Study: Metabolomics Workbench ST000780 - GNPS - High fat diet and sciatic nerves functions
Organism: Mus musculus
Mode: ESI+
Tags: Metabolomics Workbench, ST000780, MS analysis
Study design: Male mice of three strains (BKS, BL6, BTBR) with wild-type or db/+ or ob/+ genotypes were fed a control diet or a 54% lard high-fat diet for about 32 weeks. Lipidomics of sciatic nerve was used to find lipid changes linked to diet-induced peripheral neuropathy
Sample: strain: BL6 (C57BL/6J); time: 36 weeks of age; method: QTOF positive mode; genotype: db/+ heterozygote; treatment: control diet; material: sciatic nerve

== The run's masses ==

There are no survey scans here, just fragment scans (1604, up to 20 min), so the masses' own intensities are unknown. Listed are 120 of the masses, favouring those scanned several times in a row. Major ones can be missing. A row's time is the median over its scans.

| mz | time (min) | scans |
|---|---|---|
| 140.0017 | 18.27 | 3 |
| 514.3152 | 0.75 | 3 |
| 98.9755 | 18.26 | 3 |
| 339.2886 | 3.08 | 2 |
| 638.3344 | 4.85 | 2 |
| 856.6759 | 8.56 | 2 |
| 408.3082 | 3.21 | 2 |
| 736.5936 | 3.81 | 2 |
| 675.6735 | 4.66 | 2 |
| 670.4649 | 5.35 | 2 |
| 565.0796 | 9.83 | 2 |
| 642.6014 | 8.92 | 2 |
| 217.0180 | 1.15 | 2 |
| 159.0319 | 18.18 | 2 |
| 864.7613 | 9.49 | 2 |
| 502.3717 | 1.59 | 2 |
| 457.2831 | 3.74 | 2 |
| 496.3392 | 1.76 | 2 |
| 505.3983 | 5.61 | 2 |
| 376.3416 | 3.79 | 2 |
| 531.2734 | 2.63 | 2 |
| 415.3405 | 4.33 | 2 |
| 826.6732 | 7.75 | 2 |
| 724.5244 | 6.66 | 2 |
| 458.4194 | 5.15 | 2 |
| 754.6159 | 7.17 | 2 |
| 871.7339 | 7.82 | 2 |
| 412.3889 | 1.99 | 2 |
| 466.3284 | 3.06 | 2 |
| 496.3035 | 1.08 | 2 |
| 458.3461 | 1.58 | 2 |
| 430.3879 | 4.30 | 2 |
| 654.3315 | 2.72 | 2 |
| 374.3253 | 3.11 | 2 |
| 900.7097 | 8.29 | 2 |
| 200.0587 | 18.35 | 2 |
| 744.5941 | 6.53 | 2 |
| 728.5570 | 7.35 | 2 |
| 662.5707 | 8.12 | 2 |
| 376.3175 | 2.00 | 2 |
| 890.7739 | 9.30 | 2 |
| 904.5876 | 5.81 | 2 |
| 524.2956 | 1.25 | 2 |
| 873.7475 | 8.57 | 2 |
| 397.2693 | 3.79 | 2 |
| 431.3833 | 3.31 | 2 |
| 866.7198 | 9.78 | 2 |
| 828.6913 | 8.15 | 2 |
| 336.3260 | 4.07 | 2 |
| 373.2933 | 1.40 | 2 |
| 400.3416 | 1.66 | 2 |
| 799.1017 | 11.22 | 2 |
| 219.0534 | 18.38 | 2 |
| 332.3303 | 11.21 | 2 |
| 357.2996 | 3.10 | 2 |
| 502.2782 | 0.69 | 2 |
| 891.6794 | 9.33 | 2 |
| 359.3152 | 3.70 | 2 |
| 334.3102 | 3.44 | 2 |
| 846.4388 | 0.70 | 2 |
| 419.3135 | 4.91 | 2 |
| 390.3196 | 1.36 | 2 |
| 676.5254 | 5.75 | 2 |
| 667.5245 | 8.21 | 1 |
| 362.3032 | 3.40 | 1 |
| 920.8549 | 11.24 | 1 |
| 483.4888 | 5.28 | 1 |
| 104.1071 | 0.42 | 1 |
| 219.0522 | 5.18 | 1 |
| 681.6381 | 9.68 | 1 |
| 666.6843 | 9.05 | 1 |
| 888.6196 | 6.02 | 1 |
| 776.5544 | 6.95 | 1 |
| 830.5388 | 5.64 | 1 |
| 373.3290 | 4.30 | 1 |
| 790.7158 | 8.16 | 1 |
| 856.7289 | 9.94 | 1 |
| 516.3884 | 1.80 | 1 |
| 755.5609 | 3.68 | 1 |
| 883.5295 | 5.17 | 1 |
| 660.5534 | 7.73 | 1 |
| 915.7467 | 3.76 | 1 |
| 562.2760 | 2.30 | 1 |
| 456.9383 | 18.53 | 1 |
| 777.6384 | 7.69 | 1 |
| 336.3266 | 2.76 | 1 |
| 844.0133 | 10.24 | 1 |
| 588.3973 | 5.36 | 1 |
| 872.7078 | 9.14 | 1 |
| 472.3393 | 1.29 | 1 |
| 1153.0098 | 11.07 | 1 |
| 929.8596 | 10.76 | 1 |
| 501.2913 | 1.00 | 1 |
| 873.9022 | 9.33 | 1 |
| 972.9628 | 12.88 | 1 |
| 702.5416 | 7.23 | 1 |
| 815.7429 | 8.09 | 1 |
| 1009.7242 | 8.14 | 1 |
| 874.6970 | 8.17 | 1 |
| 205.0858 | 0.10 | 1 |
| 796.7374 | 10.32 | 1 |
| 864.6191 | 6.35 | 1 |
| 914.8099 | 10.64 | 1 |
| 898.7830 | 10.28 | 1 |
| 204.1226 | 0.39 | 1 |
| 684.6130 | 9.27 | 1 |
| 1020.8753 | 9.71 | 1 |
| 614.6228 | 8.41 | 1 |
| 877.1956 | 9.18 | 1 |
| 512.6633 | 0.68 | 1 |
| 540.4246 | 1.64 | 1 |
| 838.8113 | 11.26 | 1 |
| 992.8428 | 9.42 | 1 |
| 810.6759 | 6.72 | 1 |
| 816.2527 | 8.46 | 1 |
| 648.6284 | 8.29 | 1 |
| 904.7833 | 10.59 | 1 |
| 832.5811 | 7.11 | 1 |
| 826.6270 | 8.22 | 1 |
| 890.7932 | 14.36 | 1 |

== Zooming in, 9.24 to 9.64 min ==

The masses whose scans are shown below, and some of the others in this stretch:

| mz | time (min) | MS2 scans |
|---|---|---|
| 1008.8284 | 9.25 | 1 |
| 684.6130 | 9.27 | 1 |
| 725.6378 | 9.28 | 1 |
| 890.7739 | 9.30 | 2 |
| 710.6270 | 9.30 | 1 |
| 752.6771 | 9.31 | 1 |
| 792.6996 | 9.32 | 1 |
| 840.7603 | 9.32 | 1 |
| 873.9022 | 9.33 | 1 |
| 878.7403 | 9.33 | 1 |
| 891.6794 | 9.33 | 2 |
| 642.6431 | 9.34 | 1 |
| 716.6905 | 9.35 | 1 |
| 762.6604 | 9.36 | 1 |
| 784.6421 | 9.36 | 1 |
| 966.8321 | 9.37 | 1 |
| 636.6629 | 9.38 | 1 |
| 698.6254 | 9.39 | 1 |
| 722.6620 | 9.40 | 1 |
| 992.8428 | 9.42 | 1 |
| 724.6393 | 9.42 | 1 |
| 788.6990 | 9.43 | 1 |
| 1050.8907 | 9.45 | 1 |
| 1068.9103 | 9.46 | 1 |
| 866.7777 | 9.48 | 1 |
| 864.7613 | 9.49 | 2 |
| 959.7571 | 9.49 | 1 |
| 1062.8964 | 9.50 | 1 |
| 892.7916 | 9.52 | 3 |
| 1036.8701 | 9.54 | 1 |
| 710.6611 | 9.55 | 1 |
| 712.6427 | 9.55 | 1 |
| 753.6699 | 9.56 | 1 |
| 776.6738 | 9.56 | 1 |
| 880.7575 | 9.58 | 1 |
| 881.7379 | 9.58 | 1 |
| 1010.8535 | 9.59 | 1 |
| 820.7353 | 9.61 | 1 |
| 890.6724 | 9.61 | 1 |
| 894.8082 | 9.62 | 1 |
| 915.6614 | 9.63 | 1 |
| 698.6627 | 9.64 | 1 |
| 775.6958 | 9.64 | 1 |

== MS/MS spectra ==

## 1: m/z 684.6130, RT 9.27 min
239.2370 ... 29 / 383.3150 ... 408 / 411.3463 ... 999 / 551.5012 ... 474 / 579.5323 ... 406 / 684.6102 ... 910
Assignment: Level 3: TG 38:0 | C41H78O6 | [M+NH4]+.
Assigned peaks: 383.3150 C23H43O4+; 411.3463 C25H47O4+; 551.5012 C35H67O4+; 579.5323 C37H71O4+; 684.6102 C41H82NO6+ precursor

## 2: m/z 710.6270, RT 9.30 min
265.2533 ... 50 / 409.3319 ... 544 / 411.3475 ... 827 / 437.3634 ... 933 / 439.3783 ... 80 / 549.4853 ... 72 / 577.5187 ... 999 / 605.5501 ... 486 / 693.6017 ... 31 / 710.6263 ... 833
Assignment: [M+NH4]+ of TG 40:1, C43H80O6 (rule-based lipid annotation). Sum composition; the individual chains are not resolved.
Assigned peaks: 265.2533 C18H33O+; 409.3319 C25H45O4+; 411.3475 C25H47O4+; 437.3634 C27H49O4+; 439.3783 C27H51O4+; 549.4853 C35H65O4+; 577.5187 C37H69O4+; 605.5501 C39H73O4+; 710.6263 C43H84NO6+ precursor

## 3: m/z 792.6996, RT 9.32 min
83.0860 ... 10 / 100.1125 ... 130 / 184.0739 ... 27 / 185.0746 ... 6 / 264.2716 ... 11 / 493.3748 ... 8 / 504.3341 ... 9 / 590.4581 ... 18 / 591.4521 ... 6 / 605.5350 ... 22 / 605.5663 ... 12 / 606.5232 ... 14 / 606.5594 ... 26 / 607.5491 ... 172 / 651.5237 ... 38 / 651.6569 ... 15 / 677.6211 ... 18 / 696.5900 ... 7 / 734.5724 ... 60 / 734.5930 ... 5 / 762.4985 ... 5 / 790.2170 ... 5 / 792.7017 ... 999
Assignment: Fragments with one fitting formula: 100.1125 C6H14N+, 83.0860 C6H11+.

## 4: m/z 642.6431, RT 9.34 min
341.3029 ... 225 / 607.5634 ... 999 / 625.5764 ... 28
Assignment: Likely inorganic or metal-containing ion. (p = 0.80)

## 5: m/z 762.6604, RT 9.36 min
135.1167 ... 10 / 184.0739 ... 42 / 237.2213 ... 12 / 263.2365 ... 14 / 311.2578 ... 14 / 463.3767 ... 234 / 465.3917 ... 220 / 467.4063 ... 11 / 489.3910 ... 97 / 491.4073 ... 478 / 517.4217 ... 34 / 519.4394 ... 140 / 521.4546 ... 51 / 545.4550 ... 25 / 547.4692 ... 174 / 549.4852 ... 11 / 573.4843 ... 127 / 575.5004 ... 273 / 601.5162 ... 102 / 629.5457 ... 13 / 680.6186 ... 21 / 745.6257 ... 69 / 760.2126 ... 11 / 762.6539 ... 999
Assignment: [M+NH4]+ of TG 44:3, C47H84O6 (rule-based lipid annotation).
Assigned peaks: 463.3767 C29H51O4+; 465.3917 C29H53O4+; 489.3910 C31H53O4+; 491.4073 C31H55O4+; 517.4217 C33H57O4+; 519.4394 C33H59O4+; 521.4546 C33H61O4+; 545.4550 C35H61O4+; 547.4692 C35H63O4+; 573.4843 C37H65O4+; 575.5004 C37H67O4+; 601.5162 C39H69O4+; 680.6186 C42H82NO5+ (C5H6O lost); 762.6539 C47H88NO6+ precursor

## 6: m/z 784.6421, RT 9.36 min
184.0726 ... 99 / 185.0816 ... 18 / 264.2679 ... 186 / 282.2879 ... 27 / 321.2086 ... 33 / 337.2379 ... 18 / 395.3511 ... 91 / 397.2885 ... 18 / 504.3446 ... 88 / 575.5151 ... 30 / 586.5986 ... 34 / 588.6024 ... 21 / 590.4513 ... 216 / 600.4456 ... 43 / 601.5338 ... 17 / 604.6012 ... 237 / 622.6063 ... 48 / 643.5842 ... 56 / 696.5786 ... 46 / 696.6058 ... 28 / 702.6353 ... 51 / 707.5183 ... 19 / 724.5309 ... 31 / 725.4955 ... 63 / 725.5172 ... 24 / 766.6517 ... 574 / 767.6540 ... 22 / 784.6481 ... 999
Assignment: Composition C47H87NNaO6+; not identified further. Another ion of the same compound would help confirm this. (p = 0.98).
Assigned peaks: 504.3446 C28H49NaO6+•; 575.5151 C39H68NaO+; 784.6481 C47H87NNaO6+ precursor

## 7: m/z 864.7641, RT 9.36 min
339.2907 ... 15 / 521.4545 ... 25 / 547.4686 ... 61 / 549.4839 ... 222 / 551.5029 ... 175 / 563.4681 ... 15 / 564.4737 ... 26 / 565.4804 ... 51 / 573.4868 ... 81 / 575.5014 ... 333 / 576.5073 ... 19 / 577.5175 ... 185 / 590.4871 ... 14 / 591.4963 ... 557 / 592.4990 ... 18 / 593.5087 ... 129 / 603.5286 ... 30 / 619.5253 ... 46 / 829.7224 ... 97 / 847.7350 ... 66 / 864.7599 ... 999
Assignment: Best ion formula, uncertain: C53H102NO7+.
Assigned peaks: 521.4545 C33H61O4+; 547.4686 C35H63O4+; 549.4839 C35H65O4+; 551.5029 C35H67O4+; 565.4804 C35H65O5+; 575.5014 C37H67O4+; 577.5175 C37H69O4+; 591.4963 C37H67O5+; 619.5253 C39H71O5+; 829.7224 C53H97O6+ (H2O + NH3 lost); 847.7350 C53H99O7+ (NH3 lost); 864.7599 C53H102NO7+ precursor

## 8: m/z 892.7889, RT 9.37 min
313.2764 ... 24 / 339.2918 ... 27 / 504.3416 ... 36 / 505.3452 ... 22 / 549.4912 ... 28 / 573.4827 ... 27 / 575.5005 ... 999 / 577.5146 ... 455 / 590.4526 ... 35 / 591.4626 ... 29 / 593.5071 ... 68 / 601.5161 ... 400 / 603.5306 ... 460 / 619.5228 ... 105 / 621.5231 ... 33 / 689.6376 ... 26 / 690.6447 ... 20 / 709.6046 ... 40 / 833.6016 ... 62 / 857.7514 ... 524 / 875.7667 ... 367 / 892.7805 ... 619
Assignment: Losses from the precursor: NH3 to 875.7667, H2O + NH3 to 857.7514.

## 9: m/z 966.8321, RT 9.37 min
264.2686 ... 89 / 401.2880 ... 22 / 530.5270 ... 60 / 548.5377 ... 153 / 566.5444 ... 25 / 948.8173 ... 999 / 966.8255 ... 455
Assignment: Likely formula C58H111NO9 ([M+H]+, ion C58H112NO9+). (p = 0.97).
Assigned peaks: 264.2686 C18H34N+; 548.5377 C36H70NO2+; 948.8173 C58H110NO8+ (H2O lost); 966.8255 C58H112NO9+ precursor
Possible structures for C58H111NO9 [M+H]+ (probability): CCCCCCCCCCCCCC=CC(O)C(COC1OC(CO)C(O)C(O)C1OC(=O)CCCCCCCCCCCCCCC)NC(=O)CCCCCCCCCCCCCCCCC (in silico) 17%; CCCCCCCCCCCCCC=CC(O)C(COC1OC(COC(=O)CCCCCCCCCCCCCCC)C(O)C(O)C1O)NC(=O)CCCCCCCCCCCCCCCCC (in silico) 3%; other 80%

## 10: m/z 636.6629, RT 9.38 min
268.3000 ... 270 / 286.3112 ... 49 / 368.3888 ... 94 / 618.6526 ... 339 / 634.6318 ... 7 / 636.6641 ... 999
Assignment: [M+H]+ of C42H85NO2; a weak lead is N-[(2S,3R)-3-hydroxyoctadecan-2-yl]tetracosanamide, CCCCCCCCCCCCCCCCCCCCCCCC(=O)NC(C)C(O)CCCCCCCCCCCCCCC or something close to it. (p = 0.53).
Assigned peaks: 268.3000 C18H38N+; 286.3112 C18H40NO+; 368.3888 C24H50NO+; 618.6526 C42H84NO+ (H2O lost); 636.6641 C42H86NO2+ precursor

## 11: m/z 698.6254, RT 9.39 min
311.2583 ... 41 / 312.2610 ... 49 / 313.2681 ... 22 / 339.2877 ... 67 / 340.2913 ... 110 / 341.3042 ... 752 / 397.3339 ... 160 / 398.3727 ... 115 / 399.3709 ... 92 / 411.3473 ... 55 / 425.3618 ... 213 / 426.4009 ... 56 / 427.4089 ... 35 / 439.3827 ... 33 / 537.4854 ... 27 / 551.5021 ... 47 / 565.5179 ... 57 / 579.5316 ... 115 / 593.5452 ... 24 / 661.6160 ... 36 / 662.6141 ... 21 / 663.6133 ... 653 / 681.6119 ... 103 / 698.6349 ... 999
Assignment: The ion is best explained as C42H84NO6+.
Assigned peaks: 311.2583 C19H35O3+; 339.2877 C21H39O3+; 341.3042 C21H41O3+; 397.3339 C24H45O4+; 411.3473 C25H47O4+; 425.3618 C26H49O4+; 551.5021 C35H67O4+; 565.5179 C36H69O4+; 579.5316 C37H71O4+; 698.6349 C42H84NO6+ precursor

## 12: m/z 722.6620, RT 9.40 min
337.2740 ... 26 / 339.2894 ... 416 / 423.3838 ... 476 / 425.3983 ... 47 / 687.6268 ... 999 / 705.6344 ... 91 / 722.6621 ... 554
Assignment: diacylglycerol; DG 18:1_24:1; C45H84O5; [M+NH4]+.
Assigned peaks: 339.2894 C21H39O3+; 423.3838 C27H51O3+; 425.3983 C27H53O3+; 687.6268 C45H83O4+ (H2O + NH3 lost); 705.6344 C45H85O5+ (NH3 lost); 722.6621 C45H88NO5+ precursor

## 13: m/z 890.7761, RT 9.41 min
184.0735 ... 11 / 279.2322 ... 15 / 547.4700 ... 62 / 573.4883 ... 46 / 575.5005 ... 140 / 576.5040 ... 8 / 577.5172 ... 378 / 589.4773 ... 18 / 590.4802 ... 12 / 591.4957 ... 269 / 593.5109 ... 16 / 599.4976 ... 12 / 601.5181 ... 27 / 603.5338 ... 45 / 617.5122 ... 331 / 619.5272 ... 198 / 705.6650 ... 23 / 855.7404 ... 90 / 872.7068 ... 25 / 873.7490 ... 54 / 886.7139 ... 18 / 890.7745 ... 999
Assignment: Best ion formula, uncertain: C55H104NO7+.
Assigned peaks: 547.4700 C35H63O4+; 573.4883 C37H65O4+; 575.5005 C37H67O4+; 577.5172 C37H69O4+; 591.4957 C37H67O5+; 593.5109 C37H69O5+; 601.5181 C39H69O4+; 603.5338 C39H71O4+; 617.5122 C39H69O5+; 619.5272 C39H71O5+; 855.7404 C55H99O6+ (H2O + NH3 lost); 873.7490 C55H101O7+ (NH3 lost); 890.7745 C55H104NO7+ precursor

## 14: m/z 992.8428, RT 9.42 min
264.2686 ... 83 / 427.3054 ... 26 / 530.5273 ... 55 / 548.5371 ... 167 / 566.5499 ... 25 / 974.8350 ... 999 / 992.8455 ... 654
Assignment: Likely formula C60H113NO9 ([M+H]+, ion C60H114NO9+). (p = 0.98). Likely class: Sphingolipids.
Assigned peaks: 264.2686 C18H34N+; 548.5371 C36H70NO2+; 974.8350 C60H112NO8+ (H2O lost); 992.8455 C60H114NO9+ precursor
Possible structures for C60H113NO9 [M+H]+ (probability): CCCCCCCCC=CCCCCCCCC(=O)OCC1OC(OCC(NC(=O)CCCCCCCCCCCCCCCCC)C(O)C=CCCCCCCCCCCCCC)C(O)C(O)C1O (in silico) 9%; CCCCCCC=CCCCCCCCCCC(=O)OC1C(OCC(NC(=O)CCCCCCCCCCCCCCCCC)C(O)C=CCCCCCCCCCCCCC)OC(CO)C(O)C1O (in silico) 6%; other 85%

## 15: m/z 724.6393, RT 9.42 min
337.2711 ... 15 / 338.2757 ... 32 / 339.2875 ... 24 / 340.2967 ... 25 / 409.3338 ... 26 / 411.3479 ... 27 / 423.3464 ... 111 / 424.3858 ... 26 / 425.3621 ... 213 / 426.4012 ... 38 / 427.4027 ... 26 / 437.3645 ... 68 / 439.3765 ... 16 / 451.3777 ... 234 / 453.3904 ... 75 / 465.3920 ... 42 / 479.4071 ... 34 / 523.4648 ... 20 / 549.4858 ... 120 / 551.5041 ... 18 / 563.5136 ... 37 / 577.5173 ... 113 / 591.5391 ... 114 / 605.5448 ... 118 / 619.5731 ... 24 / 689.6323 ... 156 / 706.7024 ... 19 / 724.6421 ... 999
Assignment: Composition C44H86NO6+; not identified further. (p = 0.99).
Assigned peaks: 339.2875 C21H39O3+; 409.3338 C25H45O4+; 411.3479 C25H47O4+; 423.3464 C26H47O4+; 425.3621 C26H49O4+; 437.3645 C27H49O4+; 439.3765 C27H51O4+; 451.3777 C28H51O4+; 465.3920 C29H53O4+; 479.4071 C30H55O4+; 549.4858 C35H65O4+; 551.5041 C35H67O4+; 577.5173 C37H69O4+; 619.5731 C43H73NO+•; 689.6323 C44H83NO4+•; 724.6421 C44H86NO6+ precursor

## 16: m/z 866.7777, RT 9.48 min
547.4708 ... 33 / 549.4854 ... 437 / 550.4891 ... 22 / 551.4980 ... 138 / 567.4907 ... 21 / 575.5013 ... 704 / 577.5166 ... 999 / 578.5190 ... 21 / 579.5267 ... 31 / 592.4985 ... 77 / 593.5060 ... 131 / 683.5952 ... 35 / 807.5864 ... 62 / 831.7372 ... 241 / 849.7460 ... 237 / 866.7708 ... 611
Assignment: Level 4: C53H104NO7+.
Assigned peaks: 549.4854 C35H65O4+; 577.5166 C37H69O4+; 593.5060 C36H67NO5+•

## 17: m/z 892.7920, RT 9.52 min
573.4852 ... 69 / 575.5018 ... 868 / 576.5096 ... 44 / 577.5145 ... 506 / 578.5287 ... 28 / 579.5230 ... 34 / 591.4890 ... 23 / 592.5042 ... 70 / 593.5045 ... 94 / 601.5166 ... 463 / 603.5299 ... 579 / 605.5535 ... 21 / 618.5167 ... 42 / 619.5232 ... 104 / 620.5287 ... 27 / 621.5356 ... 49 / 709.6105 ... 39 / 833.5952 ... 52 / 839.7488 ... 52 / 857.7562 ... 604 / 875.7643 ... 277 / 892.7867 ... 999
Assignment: Losses from the precursor: NH3 to 875.7643, H2O + NH3 to 857.7562.

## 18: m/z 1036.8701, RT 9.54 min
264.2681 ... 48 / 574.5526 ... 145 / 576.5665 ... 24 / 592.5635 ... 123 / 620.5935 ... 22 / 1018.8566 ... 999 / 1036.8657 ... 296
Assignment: Likely formula C62H117NO10 ([M+H]+, ion C62H118NO10+).

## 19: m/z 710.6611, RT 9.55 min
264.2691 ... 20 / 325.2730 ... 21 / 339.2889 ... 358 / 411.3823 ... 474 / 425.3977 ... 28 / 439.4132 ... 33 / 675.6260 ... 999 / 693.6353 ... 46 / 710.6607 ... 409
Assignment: DG 18:1_23:0, C44H84O5, [M+NH4]+; diacylglycerol by its class-specific fragments. Chain lengths come from the fragments; sn-positions and double-bond positions are open.
Assigned peaks: 339.2889 C21H39O3+; 411.3823 C26H51O3+; 675.6260 C44H83O4+ (H2O + NH3 lost); 693.6353 C44H85O5+ (NH3 lost); 710.6607 C44H88NO5+ precursor

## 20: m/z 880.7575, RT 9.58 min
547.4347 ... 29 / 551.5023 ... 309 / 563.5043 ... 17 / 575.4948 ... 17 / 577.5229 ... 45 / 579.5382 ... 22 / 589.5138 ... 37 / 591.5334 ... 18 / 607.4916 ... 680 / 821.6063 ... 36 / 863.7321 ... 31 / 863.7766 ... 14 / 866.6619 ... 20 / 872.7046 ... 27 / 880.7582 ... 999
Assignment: Best ion formula, uncertain: C53H102NO8+.
Assigned peaks: 551.5023 C35H67O4+; 577.5229 C37H69O4+; 607.4916 C37H67O6+; 863.7321 C53H99O8+ (NH3 lost); 880.7582 C53H102NO8+ precursor

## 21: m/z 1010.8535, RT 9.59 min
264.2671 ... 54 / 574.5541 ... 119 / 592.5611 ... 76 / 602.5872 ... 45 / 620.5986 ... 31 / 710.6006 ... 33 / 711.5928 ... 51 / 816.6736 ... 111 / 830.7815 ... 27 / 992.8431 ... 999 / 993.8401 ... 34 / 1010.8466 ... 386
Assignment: Likely formula C60H115NO10 ([M+H]+, ion C60H116NO10+). (p = 0.95). Likely class: Sphingolipids.
Assigned peaks: 264.2671 C18H34N+; 574.5541 C38H72NO2+; 602.5872 C40H76NO2+; 992.8431 C60H114NO9+ (H2O lost)
Possible structures for C60H115NO10 [M+H]+ (probability): CCCCCCCCCCCCCC=CC(O)C(COC1OC(CO)C(O)C(O)C1OC(=O)CCCCCCCCCCCCCCC)NC(=O)C(O)CCCCCCCCCCCCCCCCCC 27%; CCCCCCCCCCCC=CC(O)C(COC1OC(CO)C(O)C(O)C1OC(=O)CCCCCCCCCCCCCCC)NC(=O)C(O)CCCCCCCCCCCCCCCCCCCC 3%; other 70%

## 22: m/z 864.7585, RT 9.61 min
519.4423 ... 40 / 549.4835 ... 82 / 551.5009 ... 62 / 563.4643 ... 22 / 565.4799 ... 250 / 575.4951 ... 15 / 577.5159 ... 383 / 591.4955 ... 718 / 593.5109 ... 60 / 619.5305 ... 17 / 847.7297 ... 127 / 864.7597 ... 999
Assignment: Best ion formula, uncertain: C53H102NO7+.
Assigned peaks: 519.4423 C33H59O4+; 551.5009 C35H67O4+; 565.4799 C35H65O5+; 577.5159 C37H69O4+; 591.4955 C37H67O5+; 593.5109 C37H69O5+; 864.7597 C53H102NO7+ precursor

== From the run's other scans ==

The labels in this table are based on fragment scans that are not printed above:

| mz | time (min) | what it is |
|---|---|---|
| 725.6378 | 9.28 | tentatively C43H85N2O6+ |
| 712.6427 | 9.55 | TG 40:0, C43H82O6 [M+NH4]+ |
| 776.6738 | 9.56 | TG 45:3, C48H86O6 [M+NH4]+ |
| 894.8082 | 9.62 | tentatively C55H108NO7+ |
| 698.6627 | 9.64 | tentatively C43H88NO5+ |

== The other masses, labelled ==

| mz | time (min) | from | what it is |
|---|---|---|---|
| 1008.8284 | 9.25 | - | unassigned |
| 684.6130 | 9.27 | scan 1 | TG 38:0, C41H78O6 [M+NH4]+ |
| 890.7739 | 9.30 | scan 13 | tentatively C55H104NO7+ |
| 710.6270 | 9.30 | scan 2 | TG 40:1, C43H80O6 [M+NH4]+ |
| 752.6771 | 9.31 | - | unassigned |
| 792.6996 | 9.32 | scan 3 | unassigned |
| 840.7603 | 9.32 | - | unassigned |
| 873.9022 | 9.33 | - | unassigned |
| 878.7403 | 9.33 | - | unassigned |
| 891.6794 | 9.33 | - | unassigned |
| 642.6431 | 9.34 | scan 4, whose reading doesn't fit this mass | unassigned |
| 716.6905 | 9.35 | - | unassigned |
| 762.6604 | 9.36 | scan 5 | TG 44:3, C47H84O6 [M+NH4]+ |
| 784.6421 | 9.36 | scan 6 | probably C47H87NNaO6+ |
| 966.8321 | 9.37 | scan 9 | probably C58H111NO9 [M+H]+ |
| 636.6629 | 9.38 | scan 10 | tentatively N-[(2S,3R)-3-hydroxyoctadecan-2-yl]tetracosanamide or an isomer, C42H85NO2 [M+H]+ |
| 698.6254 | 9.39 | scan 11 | C42H84NO6+ |
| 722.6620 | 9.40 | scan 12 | DG 18:1_24:1, C45H84O5 [M+NH4]+ |
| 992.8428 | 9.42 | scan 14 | probably C60H113NO9 [M+H]+ |
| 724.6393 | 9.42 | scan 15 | C44H86NO6+ |
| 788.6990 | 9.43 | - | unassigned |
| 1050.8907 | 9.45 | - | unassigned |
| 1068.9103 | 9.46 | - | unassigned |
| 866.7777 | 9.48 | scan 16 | C53H104NO7+ |
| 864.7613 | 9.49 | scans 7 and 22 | tentatively C53H102NO7+ |
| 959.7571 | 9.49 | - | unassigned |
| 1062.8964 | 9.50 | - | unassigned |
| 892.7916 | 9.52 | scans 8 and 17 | unassigned |
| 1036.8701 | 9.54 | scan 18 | probably C62H117NO10 [M+H]+ |
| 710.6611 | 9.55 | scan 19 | DG 18:1_23:0, C44H84O5 [M+NH4]+ |
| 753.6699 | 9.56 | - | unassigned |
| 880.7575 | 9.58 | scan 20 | tentatively C53H102NO8+ |
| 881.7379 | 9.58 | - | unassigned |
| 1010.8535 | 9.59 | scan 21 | probably C60H115NO10 [M+H]+ |
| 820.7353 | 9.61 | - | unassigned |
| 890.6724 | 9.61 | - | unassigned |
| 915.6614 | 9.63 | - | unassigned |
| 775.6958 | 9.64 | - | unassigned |